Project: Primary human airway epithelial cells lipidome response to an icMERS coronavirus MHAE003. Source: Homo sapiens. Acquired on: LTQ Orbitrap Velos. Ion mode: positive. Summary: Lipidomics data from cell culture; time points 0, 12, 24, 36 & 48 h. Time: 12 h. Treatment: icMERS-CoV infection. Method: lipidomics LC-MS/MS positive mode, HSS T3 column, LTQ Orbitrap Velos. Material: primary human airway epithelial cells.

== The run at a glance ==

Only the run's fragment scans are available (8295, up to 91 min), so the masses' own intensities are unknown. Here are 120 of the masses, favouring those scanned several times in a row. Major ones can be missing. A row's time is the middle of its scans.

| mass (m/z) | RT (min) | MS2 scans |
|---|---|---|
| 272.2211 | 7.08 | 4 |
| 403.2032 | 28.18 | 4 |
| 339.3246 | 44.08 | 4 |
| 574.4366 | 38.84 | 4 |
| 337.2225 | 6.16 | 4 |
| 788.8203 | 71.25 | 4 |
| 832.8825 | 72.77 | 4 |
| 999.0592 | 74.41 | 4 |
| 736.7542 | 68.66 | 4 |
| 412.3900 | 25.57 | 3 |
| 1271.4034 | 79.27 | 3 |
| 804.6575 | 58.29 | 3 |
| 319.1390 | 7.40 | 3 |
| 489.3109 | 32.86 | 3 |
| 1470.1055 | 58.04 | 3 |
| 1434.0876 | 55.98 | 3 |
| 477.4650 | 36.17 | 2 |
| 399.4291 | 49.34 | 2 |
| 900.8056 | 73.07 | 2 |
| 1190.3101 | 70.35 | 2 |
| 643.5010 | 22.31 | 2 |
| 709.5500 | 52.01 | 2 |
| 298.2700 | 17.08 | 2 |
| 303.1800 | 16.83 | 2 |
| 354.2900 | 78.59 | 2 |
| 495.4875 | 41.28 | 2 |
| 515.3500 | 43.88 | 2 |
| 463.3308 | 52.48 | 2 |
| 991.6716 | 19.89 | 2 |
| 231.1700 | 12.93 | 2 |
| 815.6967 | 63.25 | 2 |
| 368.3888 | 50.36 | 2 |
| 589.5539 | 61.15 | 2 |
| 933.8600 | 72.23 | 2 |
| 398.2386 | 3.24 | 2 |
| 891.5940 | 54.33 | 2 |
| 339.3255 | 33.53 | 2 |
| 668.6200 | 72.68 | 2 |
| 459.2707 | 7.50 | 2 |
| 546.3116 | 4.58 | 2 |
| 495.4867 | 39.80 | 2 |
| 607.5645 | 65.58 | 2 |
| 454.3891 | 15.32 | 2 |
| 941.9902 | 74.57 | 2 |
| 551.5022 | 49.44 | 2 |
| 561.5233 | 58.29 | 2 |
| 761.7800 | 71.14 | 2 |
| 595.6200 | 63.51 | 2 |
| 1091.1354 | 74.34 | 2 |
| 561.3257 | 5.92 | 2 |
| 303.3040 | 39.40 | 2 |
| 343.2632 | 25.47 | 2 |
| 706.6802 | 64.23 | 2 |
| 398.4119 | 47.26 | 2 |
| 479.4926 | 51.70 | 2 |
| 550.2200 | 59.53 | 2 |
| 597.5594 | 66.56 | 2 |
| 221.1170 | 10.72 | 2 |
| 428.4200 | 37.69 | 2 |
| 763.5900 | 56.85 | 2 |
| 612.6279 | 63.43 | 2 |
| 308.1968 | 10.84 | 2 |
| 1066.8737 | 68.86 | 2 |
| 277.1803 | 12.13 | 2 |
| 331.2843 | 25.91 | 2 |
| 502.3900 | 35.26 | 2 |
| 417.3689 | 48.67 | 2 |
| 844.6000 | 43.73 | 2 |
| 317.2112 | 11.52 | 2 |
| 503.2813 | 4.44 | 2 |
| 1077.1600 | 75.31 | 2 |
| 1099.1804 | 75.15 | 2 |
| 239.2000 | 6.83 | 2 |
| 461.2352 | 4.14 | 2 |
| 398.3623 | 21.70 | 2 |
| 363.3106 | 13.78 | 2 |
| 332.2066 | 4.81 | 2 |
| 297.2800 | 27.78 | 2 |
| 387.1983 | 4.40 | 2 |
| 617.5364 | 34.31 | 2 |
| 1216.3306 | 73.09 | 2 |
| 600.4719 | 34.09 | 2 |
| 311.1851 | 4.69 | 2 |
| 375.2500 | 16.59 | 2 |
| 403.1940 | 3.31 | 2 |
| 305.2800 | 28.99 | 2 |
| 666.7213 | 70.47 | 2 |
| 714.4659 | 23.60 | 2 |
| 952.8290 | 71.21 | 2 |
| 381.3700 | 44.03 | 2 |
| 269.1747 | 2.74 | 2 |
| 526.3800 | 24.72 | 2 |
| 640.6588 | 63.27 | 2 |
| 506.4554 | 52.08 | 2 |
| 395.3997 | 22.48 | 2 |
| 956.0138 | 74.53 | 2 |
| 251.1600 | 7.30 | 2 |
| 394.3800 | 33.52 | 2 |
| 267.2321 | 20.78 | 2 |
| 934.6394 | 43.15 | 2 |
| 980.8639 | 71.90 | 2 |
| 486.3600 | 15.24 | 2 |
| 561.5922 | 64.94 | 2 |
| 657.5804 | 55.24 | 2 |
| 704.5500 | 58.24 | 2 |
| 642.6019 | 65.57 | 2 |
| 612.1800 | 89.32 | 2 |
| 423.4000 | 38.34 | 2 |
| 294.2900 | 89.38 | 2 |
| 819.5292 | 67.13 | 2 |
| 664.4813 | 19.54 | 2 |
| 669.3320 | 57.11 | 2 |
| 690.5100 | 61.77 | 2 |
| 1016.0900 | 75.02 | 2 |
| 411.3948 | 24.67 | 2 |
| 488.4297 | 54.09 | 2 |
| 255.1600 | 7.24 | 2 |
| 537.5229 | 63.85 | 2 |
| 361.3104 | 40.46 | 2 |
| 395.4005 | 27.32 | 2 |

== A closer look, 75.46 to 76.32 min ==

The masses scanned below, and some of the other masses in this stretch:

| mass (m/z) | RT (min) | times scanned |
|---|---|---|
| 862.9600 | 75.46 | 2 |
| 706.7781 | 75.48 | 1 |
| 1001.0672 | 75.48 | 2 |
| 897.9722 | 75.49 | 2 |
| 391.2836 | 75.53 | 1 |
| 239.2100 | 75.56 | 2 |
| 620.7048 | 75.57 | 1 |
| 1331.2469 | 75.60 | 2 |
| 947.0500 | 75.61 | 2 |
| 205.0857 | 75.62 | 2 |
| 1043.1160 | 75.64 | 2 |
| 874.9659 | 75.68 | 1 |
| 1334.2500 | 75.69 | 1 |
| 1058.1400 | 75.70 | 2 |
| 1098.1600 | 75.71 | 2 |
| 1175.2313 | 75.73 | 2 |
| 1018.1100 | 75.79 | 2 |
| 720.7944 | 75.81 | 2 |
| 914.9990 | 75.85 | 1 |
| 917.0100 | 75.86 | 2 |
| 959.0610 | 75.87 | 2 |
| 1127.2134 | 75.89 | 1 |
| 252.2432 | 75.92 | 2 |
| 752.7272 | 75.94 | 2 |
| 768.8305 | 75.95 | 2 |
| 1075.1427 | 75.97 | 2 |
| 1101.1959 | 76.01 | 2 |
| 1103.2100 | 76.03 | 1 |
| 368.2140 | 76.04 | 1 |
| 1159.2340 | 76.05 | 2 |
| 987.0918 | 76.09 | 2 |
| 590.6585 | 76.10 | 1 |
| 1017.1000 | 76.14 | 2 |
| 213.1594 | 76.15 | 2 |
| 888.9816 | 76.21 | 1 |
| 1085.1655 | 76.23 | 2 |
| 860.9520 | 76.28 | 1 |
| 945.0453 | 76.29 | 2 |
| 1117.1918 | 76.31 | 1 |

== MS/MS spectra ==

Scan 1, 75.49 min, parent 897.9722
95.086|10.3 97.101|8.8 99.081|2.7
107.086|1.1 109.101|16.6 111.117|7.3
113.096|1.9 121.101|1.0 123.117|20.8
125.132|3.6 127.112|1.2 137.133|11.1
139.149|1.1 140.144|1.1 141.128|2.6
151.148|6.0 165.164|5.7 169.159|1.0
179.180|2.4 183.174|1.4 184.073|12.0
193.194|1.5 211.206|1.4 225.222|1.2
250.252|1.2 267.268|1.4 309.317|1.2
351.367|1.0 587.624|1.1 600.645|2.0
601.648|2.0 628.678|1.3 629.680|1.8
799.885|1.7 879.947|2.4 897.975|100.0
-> Fragments with one fitting formula: 165.164 C12H21+, 151.148 C11H19+, 140.144 C9H18N+, 139.149 C10H19+, 137.133 C10H17+, 127.112 C8H15O+, 125.132 C9H17+, 123.117 C9H15+, 121.101 C9H13+, 113.096 C7H13O+, 111.117 C8H15+, 109.101 C8H13+, 107.086 C8H11+, 97.101 C7H13+, 95.086 C7H11+.

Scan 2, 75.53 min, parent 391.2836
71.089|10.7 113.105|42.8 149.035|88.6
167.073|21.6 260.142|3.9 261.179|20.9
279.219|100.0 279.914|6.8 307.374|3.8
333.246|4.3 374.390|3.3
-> Ion formula probably C24H39O4+. This scan alone may not settle the call. Some main peaks are unassigned, so the spectrum may be mixed.

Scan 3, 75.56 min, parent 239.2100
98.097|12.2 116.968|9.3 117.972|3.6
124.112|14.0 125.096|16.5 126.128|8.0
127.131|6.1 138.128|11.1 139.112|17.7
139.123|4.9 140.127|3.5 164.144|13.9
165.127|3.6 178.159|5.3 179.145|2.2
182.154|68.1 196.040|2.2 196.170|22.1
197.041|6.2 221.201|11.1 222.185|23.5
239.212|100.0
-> Likely formula C14H26N2O ([M+H]+, ion C14H27N2O+). Confidence 0.71.
Assigned peaks: 98.097 C6H12N+; 124.112 C8H14N+; 125.096 C8H13O+; 126.128 C8H16N+; 138.128 C9H16N+; 139.112 C9H15O+; 139.123 C8H15N2+; 164.144 C11H18N+ loss of C3H9NO; 165.127 C11H17O+ loss of C3H10N2; 178.159 C12H20N+ loss of C2H7NO; 182.154 C11H20NO+ loss of C3H7N; 196.170 C12H22NO+ loss of C2H5N; 221.201 C14H25N2+ loss of H2O; 222.185 C14H24NO+ loss of NH3; 239.212 C14H27N2O+ precursor

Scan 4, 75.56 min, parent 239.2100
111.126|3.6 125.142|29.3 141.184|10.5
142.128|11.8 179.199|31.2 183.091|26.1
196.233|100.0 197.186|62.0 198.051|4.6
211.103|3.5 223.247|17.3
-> The ion is C14H27N2O+. This scan alone may not settle the call. Some main peaks are unassigned, so the spectrum may be mixed.

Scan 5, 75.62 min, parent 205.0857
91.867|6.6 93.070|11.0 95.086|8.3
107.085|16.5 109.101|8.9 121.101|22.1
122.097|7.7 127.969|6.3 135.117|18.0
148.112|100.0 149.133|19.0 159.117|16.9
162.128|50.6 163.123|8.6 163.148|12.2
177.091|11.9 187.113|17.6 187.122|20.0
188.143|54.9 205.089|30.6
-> Ion formula probably C12H13O3+. The call may need more than this one scan.

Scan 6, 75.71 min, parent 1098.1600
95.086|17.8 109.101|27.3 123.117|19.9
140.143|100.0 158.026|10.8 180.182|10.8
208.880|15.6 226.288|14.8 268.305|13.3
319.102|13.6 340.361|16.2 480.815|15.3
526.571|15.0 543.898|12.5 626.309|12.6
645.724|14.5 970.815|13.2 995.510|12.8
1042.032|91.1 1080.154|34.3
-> Precursor loses H2O to 1080.154. Fragments with one fitting formula: 140.143 C9H18N+, 123.117 C9H15+, 109.101 C8H13+, 95.086 C7H11+.

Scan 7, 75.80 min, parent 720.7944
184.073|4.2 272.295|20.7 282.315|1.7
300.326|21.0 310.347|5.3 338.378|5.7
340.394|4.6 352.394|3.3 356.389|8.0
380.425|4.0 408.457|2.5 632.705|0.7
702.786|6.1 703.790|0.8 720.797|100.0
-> Likely formula C49H101NO ([M+H]+, ion C49H102NO+). Confidence 0.74.
Assigned peaks: 272.295 C17H38NO+; 282.315 C19H40N+; 300.326 C19H42NO+; 310.347 C21H44N+; 338.378 C23H48N+; 340.394 C23H50N+; 352.394 C24H50N+; 356.389 C23H50NO+; 380.425 C26H54N+; 408.457 C28H58N+; 702.786 C49H100N+ loss of H2O; 720.797 C49H102NO+ precursor

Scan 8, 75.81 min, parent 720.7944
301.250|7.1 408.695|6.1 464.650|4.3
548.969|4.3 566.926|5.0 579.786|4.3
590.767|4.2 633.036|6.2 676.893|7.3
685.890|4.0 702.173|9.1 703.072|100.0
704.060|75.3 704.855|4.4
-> Ion formula probably C49H102NO+. This scan alone may not settle the call.

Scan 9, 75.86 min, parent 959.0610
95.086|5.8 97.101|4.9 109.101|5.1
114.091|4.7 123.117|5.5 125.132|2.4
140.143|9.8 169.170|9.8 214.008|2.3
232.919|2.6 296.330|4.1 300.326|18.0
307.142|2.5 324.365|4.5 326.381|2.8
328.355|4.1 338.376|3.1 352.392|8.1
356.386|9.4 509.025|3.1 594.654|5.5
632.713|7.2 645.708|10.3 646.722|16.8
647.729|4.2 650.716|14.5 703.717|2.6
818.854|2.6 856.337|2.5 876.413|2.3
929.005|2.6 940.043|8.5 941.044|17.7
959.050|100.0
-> Fragments with one fitting formula: 169.170 C10H21N2+, 140.143 C9H18N+, 125.132 C9H17+, 123.117 C9H15+, 109.101 C8H13+, 97.101 C7H13+, 95.086 C7H11+.

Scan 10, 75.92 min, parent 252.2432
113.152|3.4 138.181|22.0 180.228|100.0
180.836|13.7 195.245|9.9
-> The ion is C15H30N3+. This scan alone may not settle the call. Some main peaks are unassigned, so the spectrum may be mixed.

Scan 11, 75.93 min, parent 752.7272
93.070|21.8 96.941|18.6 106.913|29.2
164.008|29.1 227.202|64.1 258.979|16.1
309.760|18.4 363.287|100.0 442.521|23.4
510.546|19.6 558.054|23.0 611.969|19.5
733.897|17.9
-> Ion formula probably C51H94NO2+.

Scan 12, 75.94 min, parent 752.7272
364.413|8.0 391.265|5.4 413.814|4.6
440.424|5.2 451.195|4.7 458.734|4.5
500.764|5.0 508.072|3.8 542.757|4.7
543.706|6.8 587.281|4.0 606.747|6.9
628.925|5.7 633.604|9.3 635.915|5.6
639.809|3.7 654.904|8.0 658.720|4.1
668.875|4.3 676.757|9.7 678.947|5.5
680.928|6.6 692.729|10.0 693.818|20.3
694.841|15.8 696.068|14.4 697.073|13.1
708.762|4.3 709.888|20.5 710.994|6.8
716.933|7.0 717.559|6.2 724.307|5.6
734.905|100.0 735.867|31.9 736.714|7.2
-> Ion formula probably C51H94NO2+.

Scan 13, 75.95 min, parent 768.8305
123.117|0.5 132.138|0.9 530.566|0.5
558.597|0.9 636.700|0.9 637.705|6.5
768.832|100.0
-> Fragments with one fitting formula: 132.138 C7H18NO+, 123.117 C9H15+.

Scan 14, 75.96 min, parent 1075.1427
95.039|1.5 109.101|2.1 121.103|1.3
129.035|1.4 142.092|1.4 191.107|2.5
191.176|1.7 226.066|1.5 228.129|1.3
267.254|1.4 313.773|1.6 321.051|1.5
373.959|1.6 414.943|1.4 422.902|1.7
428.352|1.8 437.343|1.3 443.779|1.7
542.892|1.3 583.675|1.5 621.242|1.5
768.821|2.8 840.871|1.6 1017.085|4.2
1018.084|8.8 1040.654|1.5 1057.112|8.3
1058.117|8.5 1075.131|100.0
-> Precursor loses NH3 to 1058.117. Fragments with one fitting formula: 109.101 C8H13+.

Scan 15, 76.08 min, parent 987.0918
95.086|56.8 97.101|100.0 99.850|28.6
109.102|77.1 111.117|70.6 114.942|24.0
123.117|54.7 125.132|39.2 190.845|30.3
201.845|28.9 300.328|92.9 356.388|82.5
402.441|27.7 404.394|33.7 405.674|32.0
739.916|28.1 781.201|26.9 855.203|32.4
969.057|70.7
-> Fragments with one fitting formula: 125.132 C9H17+, 123.117 C9H15+, 111.117 C8H15+, 109.102 C8H13+, 97.101 C7H13+, 95.086 C7H11+.

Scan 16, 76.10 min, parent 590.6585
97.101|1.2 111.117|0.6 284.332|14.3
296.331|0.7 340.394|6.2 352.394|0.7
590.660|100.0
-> The ion is C41H84N+. Confidence 0.94. Likely class: Organonitrogen compounds.
Structure candidates for C41H84N [M]+, most likely first: 20% [(Z)-docos-13-enyl]-heptadecyl-dimethylazanium, CCCCCCCCC=CCCCCCCCCCCCC[N+](C)(C)CCCCCCCCCCCCCCCCC; 80% not listed
Assigned peaks: 97.101 C7H13+; 111.117 C8H15+; 284.332 C19H42N+; 296.331 C20H42N+; 340.394 C23H50N+; 352.394 C24H50N+; 590.660 C41H84N+ precursor

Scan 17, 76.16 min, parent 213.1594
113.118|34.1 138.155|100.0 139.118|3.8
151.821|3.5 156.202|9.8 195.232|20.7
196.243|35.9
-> The ion is C11H21N2O2+. This scan alone may not settle the call. Some main peaks are unassigned, so the spectrum may be mixed.

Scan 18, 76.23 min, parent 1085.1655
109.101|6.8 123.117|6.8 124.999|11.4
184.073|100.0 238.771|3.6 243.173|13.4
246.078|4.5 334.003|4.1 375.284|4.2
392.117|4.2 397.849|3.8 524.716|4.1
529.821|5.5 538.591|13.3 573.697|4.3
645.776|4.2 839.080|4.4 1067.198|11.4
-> Fragments with one fitting formula: 123.117 C9H15+, 109.101 C8H13+.

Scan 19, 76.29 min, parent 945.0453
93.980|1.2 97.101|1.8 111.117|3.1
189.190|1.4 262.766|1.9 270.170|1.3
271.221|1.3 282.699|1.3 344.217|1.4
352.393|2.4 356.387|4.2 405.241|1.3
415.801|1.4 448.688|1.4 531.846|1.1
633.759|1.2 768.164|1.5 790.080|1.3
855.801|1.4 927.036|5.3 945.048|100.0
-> Precursor loses H2O to 927.036. Fragments with one fitting formula: 111.117 C8H15+, 97.101 C7H13+.

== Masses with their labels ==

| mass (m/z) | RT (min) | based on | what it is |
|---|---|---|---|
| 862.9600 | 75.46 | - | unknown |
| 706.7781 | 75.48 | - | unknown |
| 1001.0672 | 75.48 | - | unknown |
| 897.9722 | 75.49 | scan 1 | unknown |
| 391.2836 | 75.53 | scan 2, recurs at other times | tentatively C24H39O4+ (the spectrum may be mixed) (perhaps background, or a peak's tail) |
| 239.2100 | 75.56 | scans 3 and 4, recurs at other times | probably C14H26N2O [M+H]+ (perhaps background, or a peak's tail) |
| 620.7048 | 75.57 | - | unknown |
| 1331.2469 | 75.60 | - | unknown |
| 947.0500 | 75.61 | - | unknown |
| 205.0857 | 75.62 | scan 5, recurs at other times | tentatively C12H13O3+ (perhaps background, or a peak's tail) |
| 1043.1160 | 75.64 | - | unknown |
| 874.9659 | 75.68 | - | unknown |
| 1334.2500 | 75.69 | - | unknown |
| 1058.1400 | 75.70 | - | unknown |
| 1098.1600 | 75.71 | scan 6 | unknown |
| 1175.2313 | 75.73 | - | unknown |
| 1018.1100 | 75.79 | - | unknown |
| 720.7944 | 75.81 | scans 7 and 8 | probably C49H101NO [M+H]+ |
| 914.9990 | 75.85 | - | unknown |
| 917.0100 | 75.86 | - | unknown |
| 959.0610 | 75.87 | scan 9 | unknown |
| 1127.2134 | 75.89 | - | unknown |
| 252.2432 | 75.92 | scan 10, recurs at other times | probably C15H30N3+ (the spectrum may be mixed) (perhaps background, or a peak's tail) |
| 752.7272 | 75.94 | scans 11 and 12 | tentatively C51H94NO2+ |
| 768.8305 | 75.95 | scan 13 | unknown |
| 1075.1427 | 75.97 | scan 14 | unknown |
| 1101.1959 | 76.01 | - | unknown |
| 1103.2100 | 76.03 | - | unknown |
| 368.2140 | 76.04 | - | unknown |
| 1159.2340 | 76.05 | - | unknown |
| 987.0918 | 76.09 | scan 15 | unknown |
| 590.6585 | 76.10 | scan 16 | C41H84N+ |
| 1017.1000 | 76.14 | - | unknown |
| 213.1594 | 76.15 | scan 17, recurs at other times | probably C11H21N2O2+ (the spectrum may be mixed) (perhaps background, or a peak's tail) |
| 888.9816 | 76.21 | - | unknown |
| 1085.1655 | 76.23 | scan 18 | unknown |
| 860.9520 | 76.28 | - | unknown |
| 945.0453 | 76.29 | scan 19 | unknown |
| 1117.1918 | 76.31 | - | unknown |